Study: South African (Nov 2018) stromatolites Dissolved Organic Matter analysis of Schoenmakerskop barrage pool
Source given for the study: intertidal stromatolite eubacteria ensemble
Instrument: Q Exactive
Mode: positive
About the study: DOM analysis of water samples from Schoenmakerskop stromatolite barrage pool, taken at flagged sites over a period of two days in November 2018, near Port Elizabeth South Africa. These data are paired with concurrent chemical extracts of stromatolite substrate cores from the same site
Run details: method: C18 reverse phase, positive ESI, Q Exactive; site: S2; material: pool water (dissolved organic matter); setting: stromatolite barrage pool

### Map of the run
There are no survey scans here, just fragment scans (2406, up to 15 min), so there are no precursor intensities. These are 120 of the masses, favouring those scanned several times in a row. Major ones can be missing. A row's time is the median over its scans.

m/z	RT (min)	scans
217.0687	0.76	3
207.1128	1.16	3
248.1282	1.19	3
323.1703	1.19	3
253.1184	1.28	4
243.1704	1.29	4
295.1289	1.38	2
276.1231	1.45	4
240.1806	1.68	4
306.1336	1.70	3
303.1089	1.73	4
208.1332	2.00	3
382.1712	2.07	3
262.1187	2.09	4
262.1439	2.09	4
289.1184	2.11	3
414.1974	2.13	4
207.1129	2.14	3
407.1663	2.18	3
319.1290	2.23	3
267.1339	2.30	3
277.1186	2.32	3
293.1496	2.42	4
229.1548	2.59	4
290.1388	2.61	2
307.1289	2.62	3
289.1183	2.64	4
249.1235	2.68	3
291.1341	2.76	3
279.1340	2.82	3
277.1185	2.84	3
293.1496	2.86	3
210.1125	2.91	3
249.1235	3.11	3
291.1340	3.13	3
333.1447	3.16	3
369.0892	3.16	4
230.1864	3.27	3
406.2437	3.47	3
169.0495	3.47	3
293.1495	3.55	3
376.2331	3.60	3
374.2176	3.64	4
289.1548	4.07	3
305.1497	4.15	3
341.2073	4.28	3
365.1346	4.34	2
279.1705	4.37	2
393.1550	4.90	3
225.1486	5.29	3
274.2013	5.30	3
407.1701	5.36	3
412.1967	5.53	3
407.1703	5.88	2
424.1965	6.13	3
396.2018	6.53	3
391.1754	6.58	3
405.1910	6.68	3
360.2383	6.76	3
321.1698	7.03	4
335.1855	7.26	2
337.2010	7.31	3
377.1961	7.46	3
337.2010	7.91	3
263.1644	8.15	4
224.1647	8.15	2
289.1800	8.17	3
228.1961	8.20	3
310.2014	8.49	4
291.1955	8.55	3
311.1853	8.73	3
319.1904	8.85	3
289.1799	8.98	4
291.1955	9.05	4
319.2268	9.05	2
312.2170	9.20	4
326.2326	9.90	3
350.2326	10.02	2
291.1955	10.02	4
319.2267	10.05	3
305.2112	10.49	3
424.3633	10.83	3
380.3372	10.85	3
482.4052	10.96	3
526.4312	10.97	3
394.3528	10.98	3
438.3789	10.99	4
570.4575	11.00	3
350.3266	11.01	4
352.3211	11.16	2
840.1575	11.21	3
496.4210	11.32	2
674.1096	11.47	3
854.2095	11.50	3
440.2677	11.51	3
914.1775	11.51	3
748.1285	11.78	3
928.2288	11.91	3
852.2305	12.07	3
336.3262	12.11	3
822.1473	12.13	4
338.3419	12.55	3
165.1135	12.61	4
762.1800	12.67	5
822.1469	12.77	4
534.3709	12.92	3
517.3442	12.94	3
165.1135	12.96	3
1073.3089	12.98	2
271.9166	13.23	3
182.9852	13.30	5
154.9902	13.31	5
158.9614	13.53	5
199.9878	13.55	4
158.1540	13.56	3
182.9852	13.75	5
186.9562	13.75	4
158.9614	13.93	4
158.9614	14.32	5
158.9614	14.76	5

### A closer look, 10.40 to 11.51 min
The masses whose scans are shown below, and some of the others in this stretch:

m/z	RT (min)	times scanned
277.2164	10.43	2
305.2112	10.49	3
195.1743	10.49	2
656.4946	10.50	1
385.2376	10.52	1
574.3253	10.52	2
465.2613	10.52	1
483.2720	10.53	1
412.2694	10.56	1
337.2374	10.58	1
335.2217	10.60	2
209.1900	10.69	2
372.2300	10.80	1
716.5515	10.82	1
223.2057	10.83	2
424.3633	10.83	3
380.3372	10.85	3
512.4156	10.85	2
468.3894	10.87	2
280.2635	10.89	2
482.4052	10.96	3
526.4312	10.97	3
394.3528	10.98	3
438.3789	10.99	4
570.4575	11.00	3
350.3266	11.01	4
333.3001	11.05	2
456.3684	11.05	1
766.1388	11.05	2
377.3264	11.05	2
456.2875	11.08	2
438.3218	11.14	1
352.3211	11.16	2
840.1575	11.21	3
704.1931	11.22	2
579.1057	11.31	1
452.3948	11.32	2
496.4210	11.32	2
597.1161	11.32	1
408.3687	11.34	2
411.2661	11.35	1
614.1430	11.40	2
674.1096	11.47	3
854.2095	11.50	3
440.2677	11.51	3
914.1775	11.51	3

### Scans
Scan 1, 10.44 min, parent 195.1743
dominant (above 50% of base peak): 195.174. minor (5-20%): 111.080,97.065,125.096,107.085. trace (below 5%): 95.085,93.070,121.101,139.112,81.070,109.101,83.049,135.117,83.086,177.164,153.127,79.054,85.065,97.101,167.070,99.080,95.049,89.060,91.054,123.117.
Ion C13H23O+, likely [M+H]+ of C13H22O; structure open. Confidence 0.77.
Structure candidates for C13H22O [M+H]+, most likely first: 3-octylcyclopent-2-en-1-one, CCCCCCCCC1=CC(=O)CC1 14%; 3-heptylcyclohex-2-en-1-one, CCCCCCCC1=CC(=O)CCC1 7%; 2-octylcyclopent-2-en-1-one, CCCCCCCCC1=CCCC1=O 5%; 4-heptylcyclohex-3-en-1-one, CCCCCCCC1=CCC(=O)CC1 3%; none of these 71%
Assigned peaks: 195.174 = precursor; 177.164 = C13H21+ (loss of H2O); 153.127 = C10H17O+ (loss of C3H6); 139.112 = C9H15O+ (loss of C4H8); 135.117 = C10H15+ (loss of C3H8O); 125.096 = C8H13O+ (loss of C5H10); 121.101 = C9H13+ (loss of C4H10O); 111.080 = C7H11O+ (loss of C6H12); 109.101 = C8H13+ (loss of C5H10O); 107.085 = C8H11+ (loss of C5H12O); 99.080 = C6H11O+ (loss of C7H12); 97.101 = C7H13+ (loss of C6H10O); 97.065 = C6H9O+ (loss of C7H14); 95.085 = C7H11+ (loss of C6H12O); 95.049 = C6H7O+ (loss of C7H16); 93.070 = C7H9+ (loss of C6H14O); 85.065 = C5H9O+ (loss of C8H14); 83.086 = C6H11+ (loss of C7H12O); 83.049 = C5H7O+ (loss of C8H16); 81.070 = C6H9+ (loss of C7H14O); 79.054 = C6H7+ (loss of C7H16O)

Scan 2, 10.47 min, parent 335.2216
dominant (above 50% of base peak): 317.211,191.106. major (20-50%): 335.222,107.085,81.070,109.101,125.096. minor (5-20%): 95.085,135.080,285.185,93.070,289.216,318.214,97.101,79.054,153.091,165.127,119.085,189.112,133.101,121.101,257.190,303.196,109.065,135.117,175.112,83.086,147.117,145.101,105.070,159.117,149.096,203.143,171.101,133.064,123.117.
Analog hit: FA 18:2;O3 | [M+H-2H2O]+ | delta +42.0106 | +C2H2O. Ion formula C20H31O4+. The link is tentative.
Assigned peaks: 335.222 = precursor; 317.211 = C20H29O3+ (loss of H2O); 289.216 = C19H29O2+ (loss of CH2O2); 257.190 = C18H25O+ (loss of C2H6O3); 203.143 = C14H19O+ (loss of C6H12O3); 191.106 = C12H15O2+ (loss of C8H16O2); 189.112 = C9H17O4+ (loss of C11H14); 175.112 = C12H15O+ (loss of C8H16O3); 165.127 = C11H17O+ (loss of C9H14O3); 159.117 = C12H15+ (loss of C8H16O4); 149.096 = C10H13O+ (loss of C10H18O3); 147.117 = C11H15+ (loss of C9H16O4); 145.101 = C11H13+ (loss of C9H18O4); 135.117 = C10H15+; 135.080 = C9H11O+; 133.101 = C10H13+; 133.064 = C9H9O+; 125.096 = C8H13O+; 123.117 = C9H15+; 121.101 = C9H13+; 119.085 = C9H11+; 109.101 = C8H13+; 109.065 = C7H9O+; 107.085 = C8H11+; 105.070 = C8H9+; 97.101 = C7H13+; 95.085 = C7H11+; 93.070 = C7H9+; 83.086 = C6H11+; 81.070 = C6H9+; 79.054 = C6H7+

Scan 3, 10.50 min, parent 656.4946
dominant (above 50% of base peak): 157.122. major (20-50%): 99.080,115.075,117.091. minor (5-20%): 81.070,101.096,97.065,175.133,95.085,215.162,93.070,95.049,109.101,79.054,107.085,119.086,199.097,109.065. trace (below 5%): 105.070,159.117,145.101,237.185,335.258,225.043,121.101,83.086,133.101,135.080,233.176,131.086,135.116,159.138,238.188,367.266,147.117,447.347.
Ion C33H70NO11+, likely [M+NH4]+ of C33H66O11; structure open. Confidence 0.92.
Structure candidates for C33H66O11 [M+NH4]+, most likely first: C=CCOCC(C)OCC(C)OCC(C)OCC(C)OCC(C)OCC(C)OCC(C)OCC(C)OCC(C)OCC(C)O (in silico) 7%; C=CCOC(C)COC(C)COC(C)COC(C)COC(C)COC(C)COC(C)COC(C)COC(C)COC(C)CO (in silico) 4%; none of these 89%
Assigned peaks: 335.258 = C21H35O3+; 237.185 = C15H25O2+; 199.097 = C10H15O4+; 175.133 = C9H19O3+; 159.117 = C12H15+; 157.122 = C9H17O2+; 145.101 = C11H13+; 121.101 = C9H13+; 119.086 = C9H11+; 117.091 = C6H13O2+; 115.075 = C6H11O2+; 109.101 = C8H13+; 109.065 = C7H9O+; 107.085 = C8H11+; 105.070 = C8H9+; 101.096 = C6H13O+; 99.080 = C6H11O+; 97.065 = C6H9O+; 95.085 = C7H11+; 95.049 = C6H7O+; 93.070 = C7H9+; 83.086 = C6H11+; 81.070 = C6H9+; 79.054 = C6H7+

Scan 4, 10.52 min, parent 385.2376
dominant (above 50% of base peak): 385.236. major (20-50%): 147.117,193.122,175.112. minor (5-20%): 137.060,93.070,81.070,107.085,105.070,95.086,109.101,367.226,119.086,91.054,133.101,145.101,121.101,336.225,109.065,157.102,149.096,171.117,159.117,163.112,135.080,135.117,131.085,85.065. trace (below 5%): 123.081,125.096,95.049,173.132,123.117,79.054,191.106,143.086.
Composition C24H33O4+; not identified further. Confidence 1.00.
Assigned peaks: 385.236 = precursor; 367.226 = C24H31O3+ (loss of H2O); 193.122 = C12H17O2+ (loss of C12H16O2); 191.106 = C12H15O2+ (loss of C12H18O2); 175.112 = C12H15O+; 173.132 = C13H17+; 171.117 = C13H15+; 163.112 = C11H15O+; 159.117 = C12H15+; 157.102 = C12H13+; 149.096 = C10H13O+; 147.117 = C11H15+; 145.101 = C11H13+; 143.086 = C11H11+; 137.060 = C8H9O2+; 135.117 = C10H15+; 135.080 = C9H11O+; 133.101 = C10H13+; 131.085 = C10H11+; 125.096 = C8H13O+; 123.117 = C9H15+; 123.081 = C8H11O+; 121.101 = C9H13+; 119.086 = C9H11+; 109.101 = C8H13+; 109.065 = C7H9O+; 107.085 = C8H11+; 105.070 = C8H9+; 95.086 = C7H11+; 95.049 = C6H7O+; 93.070 = C7H9+; 91.054 = C7H7+; 85.065 = C5H9O+; 81.070 = C6H9+; 79.054 = C6H7+

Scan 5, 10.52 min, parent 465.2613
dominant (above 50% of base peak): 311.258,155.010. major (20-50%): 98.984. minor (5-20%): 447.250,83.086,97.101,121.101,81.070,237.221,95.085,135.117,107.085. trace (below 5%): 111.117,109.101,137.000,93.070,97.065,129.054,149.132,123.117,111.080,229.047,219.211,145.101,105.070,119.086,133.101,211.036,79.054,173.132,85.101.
Ion formula probably C22H42O8P+. Confidence 0.81.
Assigned peaks: 447.250 = C22H40O7P+ (loss of H2O); 311.258 = C19H35O3+ (loss of C3H7O5P); 237.221 = C16H29O+; 155.010 = C3H8O5P+; 137.000 = C3H6O4P+; 135.117 = C10H15+; 121.101 = C9H13+; 111.117 = C8H15+; 109.101 = C8H13+; 107.085 = C8H11+; 98.984 = H4O4P+; 97.101 = C7H13+; 95.085 = C7H11+; 93.070 = C7H9+; 83.086 = C6H11+; 81.070 = C6H9+

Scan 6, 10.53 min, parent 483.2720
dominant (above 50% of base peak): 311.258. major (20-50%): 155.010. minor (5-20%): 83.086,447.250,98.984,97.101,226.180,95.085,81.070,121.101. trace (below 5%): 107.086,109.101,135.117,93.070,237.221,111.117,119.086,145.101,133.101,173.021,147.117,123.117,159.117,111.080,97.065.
Ion C22H44O9P+, likely [M+H]+ of C22H43O9P; structure open. Confidence 0.97. Likely class: Glycerophospholipids.
Assigned peaks: 447.250 = C22H40O7P+ (loss of 2 H2O); 311.258 = C19H35O3+ (loss of C3H9O6P); 155.010 = C3H8O5P+; 121.101 = C9H13+; 107.086 = C8H11+; 98.984 = H4O4P+; 97.101 = C7H13+; 95.085 = C7H11+; 83.086 = C6H11+; 81.070 = C6H9+

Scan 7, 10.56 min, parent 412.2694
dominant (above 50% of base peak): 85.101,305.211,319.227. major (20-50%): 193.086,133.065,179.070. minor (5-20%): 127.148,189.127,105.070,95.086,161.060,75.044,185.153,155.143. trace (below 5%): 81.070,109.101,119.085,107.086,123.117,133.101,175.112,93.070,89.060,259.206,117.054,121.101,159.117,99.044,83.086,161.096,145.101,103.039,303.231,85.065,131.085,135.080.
Composition C22H38NO6+; not identified further. Confidence 0.96.
Assigned peaks: 319.227 = C20H31O3+ (loss of C2H7NO3); 305.211 = C19H29O3+ (loss of C3H9NO3); 193.086 = C11H13O3+; 189.127 = C13H17O+; 185.153 = C11H21O2+; 179.070 = C10H11O3+; 175.112 = C12H15O+; 161.060 = C10H9O2+; 155.143 = C10H19O+; 133.101 = C10H13+; 133.065 = C9H9O+; 127.148 = C9H19+; 123.117 = C9H15+; 119.085 = C9H11+; 109.101 = C8H13+; 107.086 = C8H11+; 105.070 = C8H9+; 95.086 = C7H11+; 93.070 = C7H9+; 85.101 = C6H13+; 81.070 = C6H9+; 75.044 = C3H7O2+

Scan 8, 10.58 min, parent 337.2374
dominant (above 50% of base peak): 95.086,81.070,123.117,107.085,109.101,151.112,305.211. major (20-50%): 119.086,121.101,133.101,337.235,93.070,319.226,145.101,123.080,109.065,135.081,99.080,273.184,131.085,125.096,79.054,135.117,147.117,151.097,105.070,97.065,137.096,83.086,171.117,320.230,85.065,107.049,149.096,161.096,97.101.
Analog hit: FA 18:3;O2 | [M+H-H2O]+ | delta +44.0262 | +C2H4O. Ion formula C20H33O4+. The scaffold is a hypothesis.
Assigned peaks: 337.235 = precursor; 319.226 = C20H31O3+ (loss of H2O); 161.096 = C11H13O+ (loss of C9H20O3); 151.112 = C10H15O+ (loss of C10H18O3); 149.096 = C10H13O+ (loss of C10H20O3); 147.117 = C11H15+ (loss of C9H18O4); 145.101 = C11H13+ (loss of C9H20O4); 137.096 = C9H13O+; 135.117 = C10H15+; 135.081 = C9H11O+; 133.101 = C10H13+; 131.085 = C10H11+; 125.096 = C8H13O+; 123.117 = C9H15+; 123.080 = C8H11O+; 121.101 = C9H13+; 119.086 = C9H11+; 109.101 = C8H13+; 109.065 = C7H9O+; 107.085 = C8H11+; 107.049 = C7H7O+; 105.070 = C8H9+; 99.080 = C6H11O+; 97.101 = C7H13+; 97.065 = C6H9O+; 95.086 = C7H11+; 93.070 = C7H9+; 85.065 = C5H9O+; 83.086 = C6H11+; 81.070 = C6H9+; 79.054 = C6H7+

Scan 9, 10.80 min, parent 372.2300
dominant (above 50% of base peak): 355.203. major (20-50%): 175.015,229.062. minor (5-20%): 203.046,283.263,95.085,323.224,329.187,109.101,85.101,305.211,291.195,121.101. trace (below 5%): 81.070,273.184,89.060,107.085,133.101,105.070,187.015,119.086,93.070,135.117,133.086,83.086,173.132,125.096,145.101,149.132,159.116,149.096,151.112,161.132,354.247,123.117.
Ion formula probably C19H35NO4P+. This ion alone may not settle the call. Confidence 0.89.
Assigned peaks: 355.203 = C19H32O4P+ (loss of NH3); 329.187 = C17H30O4P+ (loss of C2H5N); 229.062 = C10H14O4P+ (loss of C9H21N); 203.046 = C8H12O4P+ (loss of C11H23N); 175.015 = C6H8O4P+ (loss of C13H27N); 121.101 = C9H13+; 109.101 = C8H13+; 107.085 = C8H11+; 95.085 = C7H11+; 85.101 = C6H13+; 81.070 = C6H9+

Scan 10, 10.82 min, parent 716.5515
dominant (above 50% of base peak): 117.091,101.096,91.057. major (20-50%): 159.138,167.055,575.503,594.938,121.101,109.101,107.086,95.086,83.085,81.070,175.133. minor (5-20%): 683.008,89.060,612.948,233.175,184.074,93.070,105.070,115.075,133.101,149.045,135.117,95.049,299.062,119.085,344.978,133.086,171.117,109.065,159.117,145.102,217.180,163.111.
Ion C36H78NO12+, likely [M+NH4]+ of C36H74O12; structure open. Confidence 0.90. Likely class: Organooxygen compounds.
Structure candidates for C36H74O12 [M+NH4]+, most likely first: CC(O)COC(C)COC(C)COC(C)COC(C)COC(C)COC(C)COC(C)COC(C)COC(C)COC(C)COC(C)C (in silico) 10%; none of these 90%
Assigned peaks: 233.175 = C12H25O4+; 217.180 = C12H25O3+; 175.133 = C9H19O3+; 171.117 = C13H15+; 167.055 = C5H11O6+; 163.111 = C11H15O+; 159.138 = C9H19O2+; 159.117 = C12H15+; 149.045 = C5H9O5+; 145.102 = C11H13+; 135.117 = C10H15+; 133.101 = C10H13+; 133.086 = C6H13O3+; 121.101 = C9H13+; 119.085 = C9H11+; 117.091 = C6H13O2+; 115.075 = C6H11O2+; 109.101 = C8H13+; 109.065 = C7H9O+; 107.086 = C8H11+; 105.070 = C8H9+; 101.096 = C6H13O+; 95.086 = C7H11+; 95.049 = C6H7O+; 93.070 = C7H9+; 89.060 = C4H9O2+; 83.085 = C6H11+; 81.070 = C6H9+

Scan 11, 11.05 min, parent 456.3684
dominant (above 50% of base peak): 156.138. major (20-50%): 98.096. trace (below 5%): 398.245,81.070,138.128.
Composition C26H50NO5+; not identified further. A better scan would help confirm this. Confidence 0.93.
Assigned peaks: 156.138 = C9H18NO+

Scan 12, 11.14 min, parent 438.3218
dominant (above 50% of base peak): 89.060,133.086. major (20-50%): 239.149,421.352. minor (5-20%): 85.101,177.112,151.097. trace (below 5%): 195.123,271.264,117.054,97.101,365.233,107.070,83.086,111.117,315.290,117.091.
Ion formula probably C25H44NO5+. This spectrum alone may not be enough to confirm it. Confidence 0.64.
Assigned peaks: 195.123 = C8H19O5+; 151.097 = C6H15O4+; 85.101 = C6H13+

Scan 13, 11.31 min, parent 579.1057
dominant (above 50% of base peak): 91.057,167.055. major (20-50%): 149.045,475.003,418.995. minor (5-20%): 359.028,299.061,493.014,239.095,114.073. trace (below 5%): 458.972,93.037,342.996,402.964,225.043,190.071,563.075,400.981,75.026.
Reads as siloxane background ion. Confidence 0.95.

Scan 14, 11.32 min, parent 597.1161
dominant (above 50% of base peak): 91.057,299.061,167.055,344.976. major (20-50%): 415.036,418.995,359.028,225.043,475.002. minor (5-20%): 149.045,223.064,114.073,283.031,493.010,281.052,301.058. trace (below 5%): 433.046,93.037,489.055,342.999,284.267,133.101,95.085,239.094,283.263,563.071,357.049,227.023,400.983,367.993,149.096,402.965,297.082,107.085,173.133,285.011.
Reads as siloxane background ion. Confidence 0.95.

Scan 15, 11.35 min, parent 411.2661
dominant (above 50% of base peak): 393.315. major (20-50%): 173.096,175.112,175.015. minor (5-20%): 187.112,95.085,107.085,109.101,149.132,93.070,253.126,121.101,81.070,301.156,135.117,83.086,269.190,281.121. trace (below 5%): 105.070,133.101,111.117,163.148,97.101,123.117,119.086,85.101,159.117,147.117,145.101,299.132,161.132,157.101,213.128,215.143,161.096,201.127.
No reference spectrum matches. No formula scored well. By mass alone: 149.132 C11H17+, 135.117 C10H15+, 121.101 C9H13+, 109.101 C8H13+, 107.085 C8H11+, 95.085 C7H11+, 93.070 C7H9+, 83.086 C6H11+, 81.070 C6H9+.

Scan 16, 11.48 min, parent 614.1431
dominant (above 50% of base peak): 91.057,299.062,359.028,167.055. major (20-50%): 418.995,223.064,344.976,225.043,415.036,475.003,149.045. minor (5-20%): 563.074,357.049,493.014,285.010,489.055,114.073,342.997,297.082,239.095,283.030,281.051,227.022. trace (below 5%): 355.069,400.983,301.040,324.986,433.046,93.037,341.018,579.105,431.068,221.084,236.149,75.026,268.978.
Reads as siloxane background ion. Confidence 0.95.

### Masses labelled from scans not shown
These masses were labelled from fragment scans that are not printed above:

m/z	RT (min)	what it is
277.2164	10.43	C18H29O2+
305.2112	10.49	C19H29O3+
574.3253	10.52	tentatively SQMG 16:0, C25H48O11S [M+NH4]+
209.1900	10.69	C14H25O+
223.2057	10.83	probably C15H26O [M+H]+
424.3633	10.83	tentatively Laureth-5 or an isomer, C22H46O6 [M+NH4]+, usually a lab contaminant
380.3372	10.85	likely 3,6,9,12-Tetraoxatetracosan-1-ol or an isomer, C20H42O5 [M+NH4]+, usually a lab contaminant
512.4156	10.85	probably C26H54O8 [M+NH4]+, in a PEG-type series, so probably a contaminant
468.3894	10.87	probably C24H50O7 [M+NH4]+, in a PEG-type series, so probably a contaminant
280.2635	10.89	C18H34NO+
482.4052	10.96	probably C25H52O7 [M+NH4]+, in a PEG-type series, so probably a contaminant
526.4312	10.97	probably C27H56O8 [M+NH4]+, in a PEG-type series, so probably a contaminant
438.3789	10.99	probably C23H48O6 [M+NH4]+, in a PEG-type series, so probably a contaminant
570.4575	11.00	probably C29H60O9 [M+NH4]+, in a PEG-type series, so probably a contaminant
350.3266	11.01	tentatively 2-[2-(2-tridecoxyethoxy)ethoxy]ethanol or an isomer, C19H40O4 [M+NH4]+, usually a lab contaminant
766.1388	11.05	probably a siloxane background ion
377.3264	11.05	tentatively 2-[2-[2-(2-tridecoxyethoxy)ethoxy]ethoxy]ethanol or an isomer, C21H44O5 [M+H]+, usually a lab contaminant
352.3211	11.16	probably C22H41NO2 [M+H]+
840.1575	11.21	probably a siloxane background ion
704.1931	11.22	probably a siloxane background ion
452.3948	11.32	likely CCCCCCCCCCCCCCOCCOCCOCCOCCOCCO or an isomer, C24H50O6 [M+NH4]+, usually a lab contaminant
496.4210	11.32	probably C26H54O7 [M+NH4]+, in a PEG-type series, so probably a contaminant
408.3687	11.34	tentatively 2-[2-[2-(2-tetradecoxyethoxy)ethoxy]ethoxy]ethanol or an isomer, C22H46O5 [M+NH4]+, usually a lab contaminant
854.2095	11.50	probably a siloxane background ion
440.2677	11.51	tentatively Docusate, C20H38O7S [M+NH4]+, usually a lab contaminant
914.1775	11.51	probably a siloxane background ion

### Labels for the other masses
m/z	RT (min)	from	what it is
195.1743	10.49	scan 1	probably C13H22O [M+H]+
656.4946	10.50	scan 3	probably C33H66O11 [M+NH4]+
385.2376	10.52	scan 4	C24H33O4+
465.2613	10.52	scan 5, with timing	probably [M+H-H2O]+ of the molecule that gives 483.2720 (C22H43O9P)
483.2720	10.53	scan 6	probably C22H43O9P [M+H]+
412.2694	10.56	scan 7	C22H38NO6+
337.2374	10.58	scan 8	C20H33O4+
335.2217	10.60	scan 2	C20H31O4+
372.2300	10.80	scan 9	tentatively C19H35NO4P+
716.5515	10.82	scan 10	probably C36H74O12 [M+NH4]+
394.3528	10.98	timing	probably [M+NH4]+ of the molecule that gives 377.3264 (C21H44O5), usually a lab contaminant
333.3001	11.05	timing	probably [M+H]+ of the molecule that gives 350.3266 (tentatively 2-[2-(2-tridecoxyethoxy)ethoxy]ethanol or an isomer), usually a lab contaminant
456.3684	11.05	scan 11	probably C26H50NO5+
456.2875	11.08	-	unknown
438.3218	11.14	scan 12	tentatively C25H44NO5+
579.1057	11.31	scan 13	probably a siloxane background ion
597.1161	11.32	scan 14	probably a siloxane background ion
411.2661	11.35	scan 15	unknown
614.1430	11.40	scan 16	probably a siloxane background ion
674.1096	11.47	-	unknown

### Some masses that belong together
- At 10.53 min, 2 masses probably come from one molecule, C22H43O9P: 483.2720 [M+H]+ and 465.2613 [M+H-H2O]+.
- At 11.01 min, 2 masses probably come from one molecule, tentatively 2-[2-(2-tridecoxyethoxy)ethoxy]ethanol or an isomer (C19H40O4), usually a lab contaminant: 350.3266 [M+NH4]+ and 333.3001 [M+H]+.
- At 11.05 min, 2 masses probably come from one molecule, tentatively 2-[2-[2-(2-tridecoxyethoxy)ethoxy]ethoxy]ethanol or an isomer (C21H44O5), usually a lab contaminant: 377.3264 [M+H]+ and 394.3528 [M+NH4]+.